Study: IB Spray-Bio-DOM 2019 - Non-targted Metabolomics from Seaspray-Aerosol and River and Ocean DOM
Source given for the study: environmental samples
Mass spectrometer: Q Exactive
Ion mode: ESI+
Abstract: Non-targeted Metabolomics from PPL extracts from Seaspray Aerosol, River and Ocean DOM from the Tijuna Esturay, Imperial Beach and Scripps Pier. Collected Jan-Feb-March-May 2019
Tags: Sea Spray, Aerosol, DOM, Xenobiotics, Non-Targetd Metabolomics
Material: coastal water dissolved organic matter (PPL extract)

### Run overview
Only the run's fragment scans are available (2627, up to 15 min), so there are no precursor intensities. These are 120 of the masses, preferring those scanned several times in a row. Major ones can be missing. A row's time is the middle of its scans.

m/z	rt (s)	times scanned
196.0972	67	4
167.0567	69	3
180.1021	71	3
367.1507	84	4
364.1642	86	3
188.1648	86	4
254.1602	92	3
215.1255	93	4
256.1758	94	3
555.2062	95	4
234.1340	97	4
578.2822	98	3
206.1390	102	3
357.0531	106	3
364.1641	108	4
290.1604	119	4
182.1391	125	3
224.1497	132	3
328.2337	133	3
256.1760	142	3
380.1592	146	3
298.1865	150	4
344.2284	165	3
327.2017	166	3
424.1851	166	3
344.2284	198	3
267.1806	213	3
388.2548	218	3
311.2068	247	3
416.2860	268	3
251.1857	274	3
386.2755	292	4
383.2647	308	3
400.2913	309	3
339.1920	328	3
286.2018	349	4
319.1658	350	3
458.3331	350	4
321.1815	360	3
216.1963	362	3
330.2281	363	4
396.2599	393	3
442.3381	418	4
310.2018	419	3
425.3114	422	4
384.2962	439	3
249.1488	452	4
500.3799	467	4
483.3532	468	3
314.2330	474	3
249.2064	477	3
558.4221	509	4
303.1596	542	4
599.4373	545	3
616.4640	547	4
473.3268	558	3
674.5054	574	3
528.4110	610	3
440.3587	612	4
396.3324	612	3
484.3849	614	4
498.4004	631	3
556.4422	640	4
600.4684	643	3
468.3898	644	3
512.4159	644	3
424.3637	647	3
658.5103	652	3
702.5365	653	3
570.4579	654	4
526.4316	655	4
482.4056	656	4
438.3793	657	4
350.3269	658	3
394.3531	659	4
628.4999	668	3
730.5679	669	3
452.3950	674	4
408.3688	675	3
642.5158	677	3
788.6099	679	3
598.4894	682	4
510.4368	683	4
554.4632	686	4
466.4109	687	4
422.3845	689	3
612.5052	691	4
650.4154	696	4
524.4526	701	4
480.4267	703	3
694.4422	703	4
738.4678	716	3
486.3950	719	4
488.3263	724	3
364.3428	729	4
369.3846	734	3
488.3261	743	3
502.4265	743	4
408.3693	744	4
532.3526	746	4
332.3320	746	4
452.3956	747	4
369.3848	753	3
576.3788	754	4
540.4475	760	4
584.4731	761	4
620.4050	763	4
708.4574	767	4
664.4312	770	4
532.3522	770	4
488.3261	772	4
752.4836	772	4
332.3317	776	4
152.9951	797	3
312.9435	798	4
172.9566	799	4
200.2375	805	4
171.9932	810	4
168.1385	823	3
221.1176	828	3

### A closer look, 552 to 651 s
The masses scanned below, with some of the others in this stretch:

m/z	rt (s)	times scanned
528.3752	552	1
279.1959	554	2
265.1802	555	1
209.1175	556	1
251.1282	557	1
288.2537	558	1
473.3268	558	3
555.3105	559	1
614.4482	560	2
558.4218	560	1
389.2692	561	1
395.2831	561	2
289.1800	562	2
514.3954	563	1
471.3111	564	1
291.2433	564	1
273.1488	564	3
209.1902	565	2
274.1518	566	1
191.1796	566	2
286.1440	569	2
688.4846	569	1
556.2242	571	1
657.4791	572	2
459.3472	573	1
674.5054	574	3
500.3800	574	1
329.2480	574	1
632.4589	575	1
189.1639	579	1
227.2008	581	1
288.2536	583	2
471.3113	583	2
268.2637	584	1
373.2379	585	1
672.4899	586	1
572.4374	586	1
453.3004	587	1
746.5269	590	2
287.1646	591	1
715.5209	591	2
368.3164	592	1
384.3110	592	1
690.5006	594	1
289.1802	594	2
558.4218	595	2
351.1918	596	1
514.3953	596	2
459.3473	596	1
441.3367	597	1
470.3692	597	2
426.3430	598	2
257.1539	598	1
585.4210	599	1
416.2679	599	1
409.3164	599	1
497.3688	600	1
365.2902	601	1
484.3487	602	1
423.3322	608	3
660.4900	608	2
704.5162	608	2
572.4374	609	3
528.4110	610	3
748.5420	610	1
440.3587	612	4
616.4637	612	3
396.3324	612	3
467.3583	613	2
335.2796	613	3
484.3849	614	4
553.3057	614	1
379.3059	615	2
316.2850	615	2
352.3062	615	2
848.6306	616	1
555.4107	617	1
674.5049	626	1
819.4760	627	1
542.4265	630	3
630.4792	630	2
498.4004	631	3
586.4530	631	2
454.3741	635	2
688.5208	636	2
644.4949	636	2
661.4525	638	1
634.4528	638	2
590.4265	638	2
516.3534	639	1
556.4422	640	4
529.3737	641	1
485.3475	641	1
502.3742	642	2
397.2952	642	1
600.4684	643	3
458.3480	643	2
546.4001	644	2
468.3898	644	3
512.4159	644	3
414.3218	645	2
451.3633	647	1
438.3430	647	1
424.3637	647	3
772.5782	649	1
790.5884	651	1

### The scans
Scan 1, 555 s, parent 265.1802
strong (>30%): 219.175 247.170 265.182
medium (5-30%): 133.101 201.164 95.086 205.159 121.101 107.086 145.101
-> Composition C16H25O3+; not identified further. (p = 0.99).
Peak formulas, by exact mass: 95.086: C7H11+; 107.086: C8H11+; 121.101: C9H13+; 145.101: C11H13+; 201.164: C15H21+ (CH2O2 + H2O lost); 205.159: C14H21O+ (C2H4O2 lost); 219.175: C15H23O+ (CH2O2 lost); 247.170: C16H23O2+ (H2O lost); 265.182: precursor

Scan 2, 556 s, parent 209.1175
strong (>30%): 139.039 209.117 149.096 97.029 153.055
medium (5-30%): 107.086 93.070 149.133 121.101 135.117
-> Composition C12H17O3+; not identified further. (p = 1.00).
Peak formulas, by exact mass: 93.070: C7H9+; 97.029: C5H5O2+; 107.086: C8H11+; 121.101: C9H13+ (C3H4O3 lost); 135.117: C10H15+ (C2H2O3 lost); 139.039: C7H7O3+ (C5H10 lost); 149.096: C10H13O+ (C2H4O2 lost); 153.055: C8H9O3+ (C4H8 lost); 209.117: precursor

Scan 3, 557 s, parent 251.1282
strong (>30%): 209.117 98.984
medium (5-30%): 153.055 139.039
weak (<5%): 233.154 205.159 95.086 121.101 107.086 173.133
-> Composition C14H19O4+; not identified further. (p = 0.98).
Structure candidates, most likely first: CCCCCc1oc(CCC(=O)O)c(C(=O)O)c1C as [M+H-H2O]+: 7%; (7-methoxy-2,2-dimethyl-3,4-dihydrochromen-6-yl) acetate, COc1cc2c(cc1OC(C)=O)CCC(C)(C)O2 as [M+H]+: 3%; other: 90%
Peak formulas, by exact mass: 139.039: C7H7O3+; 153.055: C8H9O3+ (C6H10O lost); 209.117: C12H17O3+ (C2H2O lost)

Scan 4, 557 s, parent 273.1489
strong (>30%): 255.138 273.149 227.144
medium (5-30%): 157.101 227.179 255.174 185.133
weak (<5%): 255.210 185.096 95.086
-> Composition C17H21O3+; not identified further. (p = 1.00).
Peak formulas, by exact mass: 157.101: C12H13+; 185.096: C13H13O+ (C4H8O2 lost); 185.133: C14H17+ (C3H4O3 lost); 227.144: C16H19O+ (CH2O2 lost); 255.138: C17H19O2+ (H2O lost); 273.149: precursor

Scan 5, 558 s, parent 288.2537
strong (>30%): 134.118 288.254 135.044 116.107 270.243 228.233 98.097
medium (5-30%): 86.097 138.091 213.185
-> Ion C16H34NO3+, likely [M+H]+ of C16H33NO3; structure open. (p = 0.93). Class: Fatty Acyls.
Structure candidates for C16H33NO3 [M+H]+, most likely first: N,N-bis(2-hydroxypropyl)decanamide, CCCCCCCCCC(=O)N(CC(C)O)CC(C)O: 54%; other: 46%
Peak formulas, by exact mass: 86.097: C5H12N+; 98.097: C6H12N+; 116.107: C6H14NO+; 134.118: C6H16NO2+; 138.091: C8H12NO+; 213.185: C13H25O2+ (C3H9NO lost); 228.233: C14H30NO+ (C2H4O2 lost); 270.243: C16H32NO2+ (H2O lost); 288.254: precursor

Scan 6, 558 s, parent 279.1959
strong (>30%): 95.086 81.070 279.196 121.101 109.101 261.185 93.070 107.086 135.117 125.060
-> Composition C17H27O3+; not identified further. This scan alone may not settle the call. (p = 0.94).
Peak formulas, by exact mass: 81.070: C6H9+; 93.070: C7H9+; 95.086: C7H11+; 107.086: C8H11+; 109.101: C8H13+; 121.101: C9H13+; 125.060: C7H9O2+; 135.117: C10H15+; 261.185: C17H25O2+ (H2O lost); 279.196: precursor

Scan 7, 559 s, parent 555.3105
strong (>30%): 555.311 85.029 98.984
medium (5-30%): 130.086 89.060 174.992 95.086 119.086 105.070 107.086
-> Small ions: 130.086 C6H12NO2+, 119.086 C9H11+, 107.086 C8H11+, 105.070 C8H9+, 95.086 C7H11+, 89.060 C4H9O2+, 85.029 C4H5O2+.

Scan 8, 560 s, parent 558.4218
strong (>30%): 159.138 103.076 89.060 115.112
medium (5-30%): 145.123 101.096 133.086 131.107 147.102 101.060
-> Ion C27H60NO10+, likely [M+NH4]+ of C27H56O10; structure open. (p = 0.93).
Structure candidates for C27H56O10 [M+NH4]+, most likely first: CCCCCOCCOCCOCCOCCOCCOCCOCCOCCOCCOCCCC: 11%; other: 89%
Peak formulas, by exact mass: 89.060: C4H9O2+; 101.060: C5H9O2+; 101.096: C6H13O+; 103.076: C5H11O2+; 115.112: C7H15O+; 131.107: C7H15O2+; 145.123: C8H17O2+; 147.102: C7H15O3+; 159.138: C9H19O2+

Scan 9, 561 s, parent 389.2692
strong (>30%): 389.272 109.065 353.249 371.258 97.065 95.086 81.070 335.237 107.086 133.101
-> Best formula C24H36O4 as [M+H]+; not identified further.
Peak formulas, by exact mass: 81.070: C6H9+; 95.086: C7H11+; 97.065: C6H9O+; 107.086: C8H11+; 109.065: C7H9O+; 335.237: C24H31O+ (3 H2O lost); 353.249: C24H33O2+ (2 H2O lost); 371.258: C24H35O3+ (H2O lost); 389.272: precursor

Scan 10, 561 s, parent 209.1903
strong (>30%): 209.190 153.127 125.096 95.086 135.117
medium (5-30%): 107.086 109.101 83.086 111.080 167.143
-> Composition C14H25O+; not identified further. (p = 1.00).
Peak formulas, by exact mass: 83.086: C6H11+; 95.086: C7H11+; 107.086: C8H11+; 109.101: C8H13+; 111.080: C7H11O+ (C7H14 lost); 125.096: C8H13O+ (C6H12 lost); 135.117: C10H15+ (C4H10O lost); 153.127: C10H17O+ (C4H8 lost); 167.143: C11H19O+ (C3H6 lost); 209.190: precursor

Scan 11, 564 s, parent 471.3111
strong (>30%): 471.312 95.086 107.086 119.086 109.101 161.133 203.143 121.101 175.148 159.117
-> The ion is best explained as C29H43O5+.
Peak formulas, by exact mass: 95.086: C7H11+; 107.086: C8H11+; 109.101: C8H13+; 119.086: C9H11+; 121.101: C9H13+; 159.117: C12H15+; 161.133: C12H17+; 175.148: C13H19+; 203.143: C14H19O+; 471.312: precursor

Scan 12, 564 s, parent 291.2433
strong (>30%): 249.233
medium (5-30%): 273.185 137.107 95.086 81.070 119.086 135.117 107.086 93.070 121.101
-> Composition C18H31N2O+; not identified further. Another ion of the same compound would help confirm this. (p = 0.90).
Peak formulas, by exact mass: 81.070: C6H9+; 93.070: C7H9+; 95.086: C7H11+; 107.086: C8H11+; 119.086: C9H11+; 121.101: C9H13+; 135.117: C10H15+; 137.107: C8H13N2+; 249.233: C16H29N2+ (C2H2O lost)

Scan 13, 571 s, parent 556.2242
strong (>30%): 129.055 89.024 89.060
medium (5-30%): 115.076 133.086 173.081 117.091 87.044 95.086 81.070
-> Best ion formula, uncertain: C22H38NO15+. (p = 0.71).
Peak formulas, by exact mass: 81.070: C6H9+; 87.044: C4H7O2+; 89.024: C3H5O3+; 89.060: C4H9O2+; 95.086: C7H11+; 115.076: C6H11O2+; 117.091: C6H13O2+; 129.055: C6H9O3+; 173.081: C8H13O4+

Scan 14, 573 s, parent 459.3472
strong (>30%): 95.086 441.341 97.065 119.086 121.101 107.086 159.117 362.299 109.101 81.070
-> Composition C29H47O4+; not identified further. (p = 1.00).
Peak formulas, by exact mass: 81.070: C6H9+; 95.086: C7H11+; 97.065: C6H9O+; 107.086: C8H11+; 109.101: C8H13+; 119.086: C9H11+; 121.101: C9H13+; 159.117: C12H15+

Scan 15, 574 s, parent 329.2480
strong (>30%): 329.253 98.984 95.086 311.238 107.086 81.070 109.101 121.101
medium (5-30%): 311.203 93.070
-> Losses from the precursor: H2O to 311.238. Small ions: 121.101 C9H13+, 109.101 C8H13+, 107.086 C8H11+, 95.086 C7H11+, 93.070 C7H9+, 81.070 C6H9+.

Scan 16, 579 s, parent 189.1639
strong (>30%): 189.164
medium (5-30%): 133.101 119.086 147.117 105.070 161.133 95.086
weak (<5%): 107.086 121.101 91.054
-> Composition C14H21+; not identified further. (p = 1.00).
Peak formulas, by exact mass: 91.054: C7H7+ (C7H14 lost); 95.086: C7H11+ (C7H10 lost); 105.070: C8H9+ (C6H12 lost); 107.086: C8H11+ (C6H10 lost); 119.086: C9H11+ (C5H10 lost); 121.101: C9H13+ (C5H8 lost); 147.117: C11H15+ (C3H6 lost); 161.133: C12H17+ (C2H4 lost); 189.164: precursor

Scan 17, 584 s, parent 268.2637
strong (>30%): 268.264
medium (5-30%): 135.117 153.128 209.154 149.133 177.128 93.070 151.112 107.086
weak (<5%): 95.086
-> Best ion formula, uncertain: C17H34NO+. (p = 0.66).
Peak formulas, by exact mass: 93.070: C7H9+; 95.086: C7H11+; 107.086: C8H11+; 135.117: C10H15+; 153.128: C10H17O+; 268.264: precursor

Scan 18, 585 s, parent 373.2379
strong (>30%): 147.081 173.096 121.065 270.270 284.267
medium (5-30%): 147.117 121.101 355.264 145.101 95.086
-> Ion C23H33O4+, likely [M+H]+ of C23H32O4; structure open. (p = 0.97). Class: Steroids and steroid derivatives.
Peak formulas, by exact mass: 95.086: C7H11+; 121.065: C8H9O+; 121.101: C9H13+; 145.101: C11H13+; 147.081: C10H11O+; 147.117: C11H15+; 173.096: C12H13O+

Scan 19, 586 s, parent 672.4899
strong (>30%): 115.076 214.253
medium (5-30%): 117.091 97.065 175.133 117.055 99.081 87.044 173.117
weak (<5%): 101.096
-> Composition C33H70NO12+; not identified further. (p = 0.94).
Peak formulas, by exact mass: 87.044: C4H7O2+; 97.065: C6H9O+; 99.081: C6H11O+; 101.096: C6H13O+; 115.076: C6H11O2+; 117.055: C5H9O3+; 117.091: C6H13O2+; 173.117: C9H17O3+; 175.133: C9H19O3+; 214.253: C14H32N+

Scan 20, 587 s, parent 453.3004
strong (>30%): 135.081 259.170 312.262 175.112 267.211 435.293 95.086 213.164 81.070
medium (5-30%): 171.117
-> Composition C29H41O4+; not identified further. (p = 0.99).
Peak formulas, by exact mass: 81.070: C6H9+; 95.086: C7H11+; 135.081: C9H11O+; 171.117: C13H15+; 175.112: C12H15O+; 213.164: C16H21+; 259.170: C17H23O2+; 267.211: C20H27+

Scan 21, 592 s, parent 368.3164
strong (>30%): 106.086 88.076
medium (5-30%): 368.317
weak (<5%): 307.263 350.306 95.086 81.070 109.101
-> [M+H]+ of FA 18:2 amide of diethanolamine, C22H41NO3. (p = 0.97).
Peak formulas, by exact mass: 88.076: C4H10NO+; 106.086: C4H12NO2+; 307.263: C20H35O2+ (C2H7NO lost); 350.306: C22H40NO2+ (H2O lost); 368.317: precursor

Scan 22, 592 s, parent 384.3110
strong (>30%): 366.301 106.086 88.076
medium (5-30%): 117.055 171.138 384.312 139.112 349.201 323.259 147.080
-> Composition C22H42NO4+; not identified further. (p = 0.99).
Peak formulas, by exact mass: 88.076: C4H10NO+; 106.086: C4H12NO2+; 117.055: C5H9O3+; 139.112: C9H15O+; 147.080: C10H11O+; 171.138: C10H19O2+; 323.259: C20H35O3+ (C2H7NO lost); 366.301: C22H40NO3+ (H2O lost); 384.312: precursor

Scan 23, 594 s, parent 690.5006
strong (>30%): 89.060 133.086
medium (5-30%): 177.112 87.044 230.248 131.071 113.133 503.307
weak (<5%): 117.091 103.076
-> Ion C33H72NO13+, likely [M+NH4]+ of C33H68O13; structure open. (p = 0.94).
Structure candidates for C33H68O13 [M+NH4]+, most likely first: CCCCCCCCCOCCOCCOCCOCCOCCOCCOCCOCCOCCOCCOCCOCCO: 53%; other: 47%
Peak formulas, by exact mass: 87.044: C4H7O2+; 89.060: C4H9O2+; 103.076: C5H11O2+; 113.133: C8H17+; 117.091: C6H13O2+; 131.071: C6H11O3+; 177.112: C8H17O4+; 230.248: C14H32NO+; 503.307: C22H47O12+

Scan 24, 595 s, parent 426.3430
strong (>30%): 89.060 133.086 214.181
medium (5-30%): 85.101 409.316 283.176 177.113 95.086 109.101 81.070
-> Composition C21H48NO7+; not identified further. (p = 1.00).
Peak formulas, by exact mass: 81.070: C6H9+; 85.101: C6H13+; 89.060: C4H9O2+; 95.086: C7H11+; 109.101: C8H13+; 177.113: C8H17O4+; 214.181: C12H24NO2+; 283.176: C12H27O7+; 409.316: C21H45O7+ (NH3 lost)

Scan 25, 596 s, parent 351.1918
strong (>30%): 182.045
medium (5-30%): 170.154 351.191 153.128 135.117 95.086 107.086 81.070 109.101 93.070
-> Ion C18H27N2O5+, likely [M+H]+ of C18H26N2O5; structure open. (p = 0.91).
Structure candidates for C18H26N2O5 [M+H]+, most likely first: COc1cc(CNC(=O)CCCCC=CC(C)C)cc([N+](=O)[O-])c1O (in silico): 10%; other: 90%
Peak formulas, by exact mass: 81.070: C6H9+; 93.070: C7H9+; 95.086: C7H11+; 107.086: C8H11+; 109.101: C8H13+; 135.117: C10H15+; 153.128: C10H17O+; 170.154: C10H20NO+; 182.045: C8H8NO4+; 351.191: precursor

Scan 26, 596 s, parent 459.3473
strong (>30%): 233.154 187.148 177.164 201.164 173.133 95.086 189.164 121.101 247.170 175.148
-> Ion C29H47O4+, likely [M+H]+ of C29H46O4; structure open. (p = 0.97).
Peak formulas, by exact mass: 95.086: C7H11+; 121.101: C9H13+; 173.133: C13H17+; 175.148: C13H19+; 177.164: C13H21+; 187.148: C14H19+; 189.164: C14H21+; 201.164: C15H21+; 233.154: C15H21O2+; 247.170: C16H23O2+

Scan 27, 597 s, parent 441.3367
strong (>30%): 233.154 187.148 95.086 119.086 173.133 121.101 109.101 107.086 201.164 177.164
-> Elutes with scan 26, and the two masses fit one molecule, C29H46O4, as [M+H]+ there and [M+H-H2O]+ here. So this ion is probably C29H45O3+.
Peak formulas, by exact mass: 95.086: C7H11+; 107.086: C8H11+; 109.101: C8H13+; 119.086: C9H11+; 121.101: C9H13+; 173.133: C13H17+; 177.164: C13H21+; 187.148: C14H19+; 201.164: C15H21+; 233.154: C15H21O2+

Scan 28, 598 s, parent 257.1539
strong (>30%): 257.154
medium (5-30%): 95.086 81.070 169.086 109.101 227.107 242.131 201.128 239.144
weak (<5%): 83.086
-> Composition C17H21O2+; not identified further. (p = 0.97).
Peak formulas, by exact mass: 81.070: C6H9+; 83.086: C6H11+; 95.086: C7H11+; 109.101: C8H13+; 201.128: C14H17O+ (C3H4O lost); 227.107: C15H15O2+ (C2H6 lost); 239.144: C17H19O+ (H2O lost); 242.131: C16H18O2+•; 257.154: precursor

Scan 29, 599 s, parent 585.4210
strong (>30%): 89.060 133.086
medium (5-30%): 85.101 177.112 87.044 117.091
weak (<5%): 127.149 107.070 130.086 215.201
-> Composition C29H61O11+; not identified further. (p = 0.99).
Peak formulas, by exact mass: 85.101: C6H13+; 87.044: C4H7O2+; 89.060: C4H9O2+; 117.091: C6H13O2+; 177.112: C8H17O4+

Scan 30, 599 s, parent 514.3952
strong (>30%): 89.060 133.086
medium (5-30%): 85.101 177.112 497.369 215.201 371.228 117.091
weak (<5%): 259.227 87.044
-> [M+NH4]+ of C25H52O9; best candidate, uncertain: CCCCCCCCCOCCOCCOCCOCCOCCOCCOCCOCCO. (p = 0.65). Class: Organooxygen compounds.
Structure candidates for C25H52O9 [M+NH4]+, most likely first: CCCCCCCCCOCCOCCOCCOCCOCCOCCOCCOCCO: 65%; other: 35%
Peak formulas, by exact mass: 85.101: C6H13+; 87.044: C4H7O2+; 89.060: C4H9O2+; 117.091: C6H13O2+; 177.112: C8H17O4+; 215.201: C13H27O2+; 259.227: C15H31O3+; 371.228: C16H35O9+; 497.369: C25H53O9+ (NH3 lost)

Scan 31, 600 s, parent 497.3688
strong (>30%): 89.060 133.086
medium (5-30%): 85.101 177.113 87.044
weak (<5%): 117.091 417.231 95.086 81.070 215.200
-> Appears at about the same time as scan 30, and together they fit one molecule, C25H52O9, as [M+NH4]+ there and [M+H]+ here. So this ion is probably C25H53O9+.
Peak formulas, by exact mass: 85.101: C6H13+; 87.044: C4H7O2+; 89.060: C4H9O2+; 117.091: C6H13O2+; 177.113: C8H17O4+

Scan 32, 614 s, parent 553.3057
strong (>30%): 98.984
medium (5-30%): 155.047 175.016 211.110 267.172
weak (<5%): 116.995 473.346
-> Candidate ion formulas, none certain: C31H47NaO5P+ 0.08.

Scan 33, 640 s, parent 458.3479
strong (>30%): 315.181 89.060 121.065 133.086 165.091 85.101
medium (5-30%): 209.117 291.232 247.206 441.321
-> Ion C25H48NO6+, likely [M+NH4]+ of C25H44O6; structure open. (p = 1.00).
Structure candidates for C25H44O6 [M+NH4]+, most likely first: CCCCCCC(C)(C)c1ccc(OCCOCCOCCOCCOCCO)cc1: 28%; CCCCCCCCCc1ccc(OCCOCCOCCOCCOCCO)cc1: 14%; other: 58%
Peak formulas, by exact mass: 85.101: C6H13+; 121.065: C8H9O+; 165.091: C10H13O2+; 209.117: C12H17O3+; 247.206: C17H27O+; 315.181: C16H27O6+; 441.321: C25H45O6+ (NH3 lost)

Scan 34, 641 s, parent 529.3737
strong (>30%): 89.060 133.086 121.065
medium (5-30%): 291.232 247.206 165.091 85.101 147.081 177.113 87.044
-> Ion C29H53O8+, likely [M+H]+ of C29H52O8; structure open. (p = 0.98).
Structure candidates for C29H52O8 [M+H]+, most likely first: CCCCCCCCCc1ccc(OCCOCCOCCOCCOCCOCCOCCO)cc1: 22%; CCCCCCC(C)(C)c1ccc(OCCOCCOCCOCCOCCOCCOCCO)cc1: 15%; other: 63%
Peak formulas, by exact mass: 85.101: C6H13+; 87.044: C4H7O2+; 121.065: C8H9O+; 147.081: C10H11O+; 165.091: C10H13O2+; 247.206: C17H27O+; 291.232: C19H31O2+

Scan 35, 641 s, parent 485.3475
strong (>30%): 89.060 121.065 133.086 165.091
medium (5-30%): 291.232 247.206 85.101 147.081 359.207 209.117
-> [M+H]+ of C27H48O7; a weak lead is CCCCCCCCCc1ccc(OCCOCCOCCOCCOCCOCCO)cc1 or something close to it. (p = 0.51). Class: Benzene and substituted derivatives.
Structure candidates for C27H48O7 [M+H]+, most likely first: CCCCCCCCCc1ccc(OCCOCCOCCOCCOCCOCCO)cc1: 12%; CCCCCCC(C)(C)c1ccc(OCCOCCOCCOCCOCCOCCO)cc1: 12%; other: 76%
Peak formulas, by exact mass: 85.101: C6H13+; 121.065: C8H9O+; 147.081: C10H11O+; 165.091: C10H13O2+; 209.117: C12H17O3+; 247.206: C17H27O+; 291.232: C19H31O2+; 359.207: C18H31O7+

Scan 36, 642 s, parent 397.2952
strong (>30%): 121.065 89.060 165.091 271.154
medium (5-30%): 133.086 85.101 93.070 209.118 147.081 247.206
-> Ion C23H41O5+, likely [M+H]+ of C23H40O5; structure open. (p = 1.00).
Structure candidates for C23H40O5 [M+H]+, most likely first: CCCCCCC(C)(C)c1ccc(OCCOCCOCCOCCO)cc1: 25%; nonoxynol 4, CCCCCCCCCc1ccc(OCCOCCOCCOCCO)cc1: 19%; other: 56%
Peak formulas, by exact mass: 85.101: C6H13+; 93.070: C7H9+; 121.065: C8H9O+; 147.081: C10H11O+; 165.091: C10H13O2+; 209.118: C12H17O3+; 247.206: C17H27O+; 271.154: C14H23O5+

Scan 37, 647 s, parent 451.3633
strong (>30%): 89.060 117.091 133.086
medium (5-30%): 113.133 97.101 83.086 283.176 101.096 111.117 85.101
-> Ion C24H51O7+, likely [M+H]+ of C24H50O7; structure open. (p = 0.82).
Structure candidates for C24H50O7 [M+H]+, most likely first: CCCCCCCCOCC(C)OCC(C)OCC(C)OCC(C)OCCOCCO (in silico): 12%; other: 88%
Peak formulas, by exact mass: 83.086: C6H11+; 85.101: C6H13+; 97.101: C7H13+; 101.096: C6H13O+; 111.117: C8H15+; 113.133: C8H17+; 117.091: C6H13O2+; 283.176: C12H27O7+

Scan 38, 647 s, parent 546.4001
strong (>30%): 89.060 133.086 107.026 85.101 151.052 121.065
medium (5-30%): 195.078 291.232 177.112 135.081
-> Appears at about the same time as scan 34, and the two masses fit one molecule, C29H52O8, as [M+H]+ there and [M+NH4]+ here. That would make the ion C29H56NO8+.
Structure candidates for C29H52O8 [M+NH4]+, most likely first: CCCCCCCCCc1ccc(OCCOCCOCCOCCOCCOCCOCCO)cc1: 16%; CCCCCCC(C)(C)c1ccc(OCCOCCOCCOCCOCCOCCOCCO)cc1: 8%; CCCCCCCCCc1ccccc1OCCOCCOCCOCCOCCOCCOCCO: 3%; CCC(C)CCC(CC)c1ccc(OCCOCCOCCOCCOCCOCCOCCO)cc1: 3%; other: 70%
Peak formulas, by exact mass: 85.101: C6H13+; 121.065: C8H9O+; 135.081: C9H11O+; 291.232: C19H31O2+

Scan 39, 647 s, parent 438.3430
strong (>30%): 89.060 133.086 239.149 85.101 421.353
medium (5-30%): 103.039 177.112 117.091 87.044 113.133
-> Best ion formula, uncertain: C22H48NO7+. (p = 0.53).
Peak formulas, by exact mass: 85.101: C6H13+; 87.044: C4H7O2+; 89.060: C4H9O2+; 103.039: C4H7O3+; 113.133: C8H17+; 117.091: C6H13O2+; 177.112: C8H17O4+; 239.149: C10H23O6+

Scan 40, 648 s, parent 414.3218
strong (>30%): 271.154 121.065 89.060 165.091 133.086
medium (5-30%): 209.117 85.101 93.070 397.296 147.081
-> Appears at about the same time as scan 36, and the two masses fit one molecule, C23H40O5, as [M+H]+ there and [M+NH4]+ here. That would make the ion C23H44NO5+.
Peak formulas, by exact mass: 85.101: C6H13+; 93.070: C7H9+; 121.065: C8H9O+; 147.081: C10H11O+; 165.091: C10H13O2+; 209.117: C12H17O3+; 271.154: C14H23O5+; 397.296: C23H41O5+ (NH3 lost)

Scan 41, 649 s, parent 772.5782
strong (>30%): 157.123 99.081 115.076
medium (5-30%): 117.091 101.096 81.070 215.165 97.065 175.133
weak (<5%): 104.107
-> Best ion formula, uncertain: C39H82NO13+. (p = 0.53).
Structure candidates for C39H78O13 [M+NH4]+, most likely first: C=CCOCC(C)OCC(C)OCC(C)OCC(C)OCC(C)OCC(C)OCC(C)OCC(C)OCC(C)OCC(C)OCC(C)OCC(C)O (in silico): 9%; C=CCOC(C)COC(C)COC(C)COC(C)COC(C)COC(C)COC(C)COC(C)COC(C)COC(C)COC(C)COC(C)CO (in silico): 4%; other: 87%
Peak formulas, by exact mass: 81.070: C6H9+; 97.065: C6H9O+; 99.081: C6H11O+; 101.096: C6H13O+; 115.076: C6H11O2+; 117.091: C6H13O2+; 157.123: C9H17O2+; 175.133: C9H19O3+; 215.165: C12H23O3+

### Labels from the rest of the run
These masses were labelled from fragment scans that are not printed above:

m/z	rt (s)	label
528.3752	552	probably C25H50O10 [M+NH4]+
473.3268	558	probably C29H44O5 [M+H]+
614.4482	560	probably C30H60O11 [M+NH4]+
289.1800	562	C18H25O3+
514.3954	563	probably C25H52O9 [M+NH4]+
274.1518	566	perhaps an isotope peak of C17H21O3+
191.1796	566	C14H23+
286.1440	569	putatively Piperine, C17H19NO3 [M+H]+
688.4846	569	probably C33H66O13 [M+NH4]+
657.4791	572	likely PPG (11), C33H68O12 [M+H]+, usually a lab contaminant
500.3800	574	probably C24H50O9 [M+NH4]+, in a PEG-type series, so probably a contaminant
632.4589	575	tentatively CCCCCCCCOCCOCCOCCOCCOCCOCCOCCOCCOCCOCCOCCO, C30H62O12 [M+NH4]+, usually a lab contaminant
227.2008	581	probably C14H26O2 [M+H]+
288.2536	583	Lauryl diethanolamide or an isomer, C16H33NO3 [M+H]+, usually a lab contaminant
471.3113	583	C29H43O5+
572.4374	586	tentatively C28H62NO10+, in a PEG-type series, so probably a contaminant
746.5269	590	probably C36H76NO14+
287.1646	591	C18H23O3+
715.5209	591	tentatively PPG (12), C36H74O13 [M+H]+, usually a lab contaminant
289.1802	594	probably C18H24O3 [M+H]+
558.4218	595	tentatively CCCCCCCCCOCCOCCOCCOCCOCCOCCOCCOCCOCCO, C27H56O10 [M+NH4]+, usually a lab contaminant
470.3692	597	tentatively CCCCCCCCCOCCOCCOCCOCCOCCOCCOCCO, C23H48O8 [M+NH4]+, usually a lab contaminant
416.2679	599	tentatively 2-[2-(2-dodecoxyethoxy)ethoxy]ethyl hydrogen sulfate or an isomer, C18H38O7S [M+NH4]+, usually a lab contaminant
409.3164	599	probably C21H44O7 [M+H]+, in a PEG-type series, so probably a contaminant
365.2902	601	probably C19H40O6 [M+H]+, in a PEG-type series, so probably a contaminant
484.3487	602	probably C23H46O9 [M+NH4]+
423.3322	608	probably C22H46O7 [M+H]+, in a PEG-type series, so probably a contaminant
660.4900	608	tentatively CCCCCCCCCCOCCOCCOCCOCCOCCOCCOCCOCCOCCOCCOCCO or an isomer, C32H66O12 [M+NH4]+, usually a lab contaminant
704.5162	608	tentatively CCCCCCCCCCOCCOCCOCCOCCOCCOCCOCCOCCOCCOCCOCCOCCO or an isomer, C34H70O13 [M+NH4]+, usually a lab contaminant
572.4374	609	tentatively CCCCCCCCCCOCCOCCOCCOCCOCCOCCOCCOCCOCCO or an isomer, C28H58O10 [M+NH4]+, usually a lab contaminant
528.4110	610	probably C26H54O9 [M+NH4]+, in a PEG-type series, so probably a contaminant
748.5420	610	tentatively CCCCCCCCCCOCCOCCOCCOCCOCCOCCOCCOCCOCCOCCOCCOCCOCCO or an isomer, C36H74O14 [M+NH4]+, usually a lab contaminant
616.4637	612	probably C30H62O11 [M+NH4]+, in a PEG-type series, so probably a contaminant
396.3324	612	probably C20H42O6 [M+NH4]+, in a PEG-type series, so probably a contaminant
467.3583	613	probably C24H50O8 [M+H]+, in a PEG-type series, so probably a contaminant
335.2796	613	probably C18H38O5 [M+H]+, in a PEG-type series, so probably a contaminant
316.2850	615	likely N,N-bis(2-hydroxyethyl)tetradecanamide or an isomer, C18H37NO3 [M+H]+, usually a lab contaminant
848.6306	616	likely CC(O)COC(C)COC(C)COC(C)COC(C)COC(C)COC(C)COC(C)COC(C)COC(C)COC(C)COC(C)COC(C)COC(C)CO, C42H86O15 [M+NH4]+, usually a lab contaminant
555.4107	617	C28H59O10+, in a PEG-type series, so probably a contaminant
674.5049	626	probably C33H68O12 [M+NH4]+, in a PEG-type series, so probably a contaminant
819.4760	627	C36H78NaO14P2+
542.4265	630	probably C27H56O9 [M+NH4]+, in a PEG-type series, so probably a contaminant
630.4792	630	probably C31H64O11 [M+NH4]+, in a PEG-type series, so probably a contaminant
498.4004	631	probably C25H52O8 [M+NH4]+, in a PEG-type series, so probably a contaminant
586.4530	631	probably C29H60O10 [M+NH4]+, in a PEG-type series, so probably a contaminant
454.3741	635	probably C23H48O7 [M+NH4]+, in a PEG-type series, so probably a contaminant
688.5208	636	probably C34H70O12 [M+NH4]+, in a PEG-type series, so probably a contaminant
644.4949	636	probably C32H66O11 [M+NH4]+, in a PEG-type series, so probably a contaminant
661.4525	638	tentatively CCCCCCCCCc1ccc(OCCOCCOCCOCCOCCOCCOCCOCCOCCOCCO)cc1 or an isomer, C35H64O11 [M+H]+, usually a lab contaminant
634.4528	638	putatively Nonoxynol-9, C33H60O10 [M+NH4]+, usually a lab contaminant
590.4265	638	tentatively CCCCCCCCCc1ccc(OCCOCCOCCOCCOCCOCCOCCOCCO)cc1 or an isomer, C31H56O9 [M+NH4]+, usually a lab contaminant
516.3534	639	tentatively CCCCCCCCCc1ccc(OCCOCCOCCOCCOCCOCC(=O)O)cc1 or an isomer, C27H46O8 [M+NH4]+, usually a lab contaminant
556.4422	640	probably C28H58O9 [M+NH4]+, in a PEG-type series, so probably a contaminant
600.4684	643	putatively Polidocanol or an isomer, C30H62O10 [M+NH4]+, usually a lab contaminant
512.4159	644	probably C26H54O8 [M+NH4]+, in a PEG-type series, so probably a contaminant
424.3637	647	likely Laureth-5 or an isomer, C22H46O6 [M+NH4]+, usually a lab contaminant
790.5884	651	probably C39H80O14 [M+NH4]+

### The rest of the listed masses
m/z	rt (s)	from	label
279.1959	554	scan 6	probably C17H27O3+
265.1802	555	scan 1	C16H25O3+
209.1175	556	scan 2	C12H17O3+
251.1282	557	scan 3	C14H19O4+
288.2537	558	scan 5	probably C16H33NO3 [M+H]+
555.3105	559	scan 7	unassigned
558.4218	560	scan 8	probably C27H56O10 [M+NH4]+
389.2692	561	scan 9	probably C24H36O4 [M+H]+
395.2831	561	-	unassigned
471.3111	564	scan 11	C29H43O5+
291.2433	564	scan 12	probably C18H31N2O+
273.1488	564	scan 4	C17H21O3+
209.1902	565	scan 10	C14H25O+
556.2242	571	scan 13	tentatively C22H38NO15+
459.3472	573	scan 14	C29H47O4+
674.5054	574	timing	probably [M+NH4]+ of the molecule that gives 657.4791 (likely PPG (11)), usually a lab contaminant
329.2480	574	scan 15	unassigned
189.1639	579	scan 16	C14H21+
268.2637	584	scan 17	tentatively C17H34NO+
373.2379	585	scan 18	probably C23H32O4 [M+H]+
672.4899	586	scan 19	C33H70NO12+
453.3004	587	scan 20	C29H41O4+
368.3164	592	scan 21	FA 18:2 amide of diethanolamine, C22H41NO3 [M+H]+, usually a lab contaminant
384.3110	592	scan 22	C22H42NO4+
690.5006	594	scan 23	probably C33H68O13 [M+NH4]+, in a PEG-type series, so probably a contaminant
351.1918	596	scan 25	probably C18H26N2O5 [M+H]+
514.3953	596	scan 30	tentatively CCCCCCCCCOCCOCCOCCOCCOCCOCCOCCOCCO, C25H52O9 [M+NH4]+, usually a lab contaminant
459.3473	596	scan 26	probably C29H46O4 [M+H]+
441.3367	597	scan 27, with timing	probably [M+H-H2O]+ of the molecule that gives 459.3473 (C29H46O4)
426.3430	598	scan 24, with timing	probably [M+NH4]+ of the molecule that gives 409.3164 (C21H44O7), in a PEG-type series, so probably a contaminant
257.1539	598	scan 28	C17H21O2+
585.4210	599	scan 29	C29H61O11+
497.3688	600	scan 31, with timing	probably [M+H]+ of the molecule that gives 514.3953 (tentatively CCCCCCCCCOCCOCCOCCOCCOCCOCCOCCOCCO), usually a lab contaminant
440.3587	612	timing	probably [M+NH4]+ of the molecule that gives 423.3322 (C22H46O7), in a PEG-type series, so probably a contaminant
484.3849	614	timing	probably [M+NH4]+ of the molecule that gives 467.3583 (C24H50O8), in a PEG-type series, so probably a contaminant
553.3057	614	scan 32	unassigned
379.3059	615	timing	probably [M+H]+ of the molecule that gives 396.3324 (C20H42O6), in a PEG-type series, so probably a contaminant
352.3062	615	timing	probably [M+NH4]+ of the molecule that gives 335.2796 (C18H38O5), in a PEG-type series, so probably a contaminant
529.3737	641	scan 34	probably C29H52O8 [M+H]+, in a PEG-type series, so probably a contaminant
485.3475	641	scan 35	tentatively CCCCCCCCCc1ccc(OCCOCCOCCOCCOCCOCCO)cc1 or an isomer, C27H48O7 [M+H]+, usually a lab contaminant
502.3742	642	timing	probably [M+NH4]+ of the molecule that gives 485.3475 (tentatively CCCCCCCCCc1ccc(OCCOCCOCCOCCOCCOCCO)cc1 or an isomer), usually a lab contaminant
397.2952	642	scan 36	probably C23H40O5 [M+H]+, in a PEG-type series, so probably a contaminant
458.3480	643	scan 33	probably C25H44O6 [M+NH4]+, in a PEG-type series, so probably a contaminant
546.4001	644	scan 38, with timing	probably [M+NH4]+ of the molecule that gives 529.3737 (C29H52O8), in a PEG-type series, so probably a contaminant
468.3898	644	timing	probably [M+NH4]+ of the molecule that gives 451.3633 (C24H50O7)
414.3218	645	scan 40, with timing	probably [M+NH4]+ of the molecule that gives 397.2952 (C23H40O5), in a PEG-type series, so probably a contaminant
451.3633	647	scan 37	probably C24H50O7 [M+H]+
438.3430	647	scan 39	tentatively C22H48NO7+
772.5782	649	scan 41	tentatively C39H82NO13+

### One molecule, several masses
- At 572 s, 2 masses probably come from one molecule, likely PPG (11) (C33H68O12), usually a lab contaminant: 657.4791 [M+H]+ and 674.5054 [M+NH4]+.
- At 596 s, 2 masses probably come from one molecule, tentatively CCCCCCCCCOCCOCCOCCOCCOCCOCCOCCOCCO (C25H52O9), usually a lab contaminant: 514.3953 [M+NH4]+ and 497.3688 [M+H]+.
- At 596 s, 2 masses probably come from one molecule, C29H46O4: 459.3473 [M+H]+ and 441.3367 [M+H-H2O]+.
- At 599 s, 2 masses probably come from one molecule, C21H44O7, in a PEG-type series, so probably a contaminant: 409.3164 [M+H]+ and 426.3430 [M+NH4]+.
- At 608 s, 2 masses probably come from one molecule, C22H46O7, in a PEG-type series, so probably a contaminant: 423.3322 [M+H]+ and 440.3587 [M+NH4]+.
- At 612 s, 2 masses probably come from one molecule, C20H42O6, in a PEG-type series, so probably a contaminant: 396.3324 [M+NH4]+ and 379.3059 [M+H]+.
- At 613 s, 2 masses probably come from one molecule, C24H50O8, in a PEG-type series, so probably a contaminant: 467.3583 [M+H]+ and 484.3849 [M+NH4]+.
- At 613 s, 2 masses probably come from one molecule, C18H38O5, in a PEG-type series, so probably a contaminant: 335.2796 [M+H]+ and 352.3062 [M+NH4]+.
- At 641 s, 2 masses probably come from one molecule, C29H52O8, in a PEG-type series, so probably a contaminant: 529.3737 [M+H]+ and 546.4001 [M+NH4]+.
- At 641 s, 2 masses probably come from one molecule, tentatively CCCCCCCCCc1ccc(OCCOCCOCCOCCOCCOCCO)cc1 or an isomer (C27H48O7), usually a lab contaminant: 485.3475 [M+H]+ and 502.3742 [M+NH4]+.
- At 642 s, 2 masses probably come from one molecule, C23H40O5, in a PEG-type series, so probably a contaminant: 397.2952 [M+H]+ and 414.3218 [M+NH4]+.
- At 647 s, 2 masses probably come from one molecule, C24H50O7: 451.3633 [M+H]+ and 468.3898 [M+NH4]+.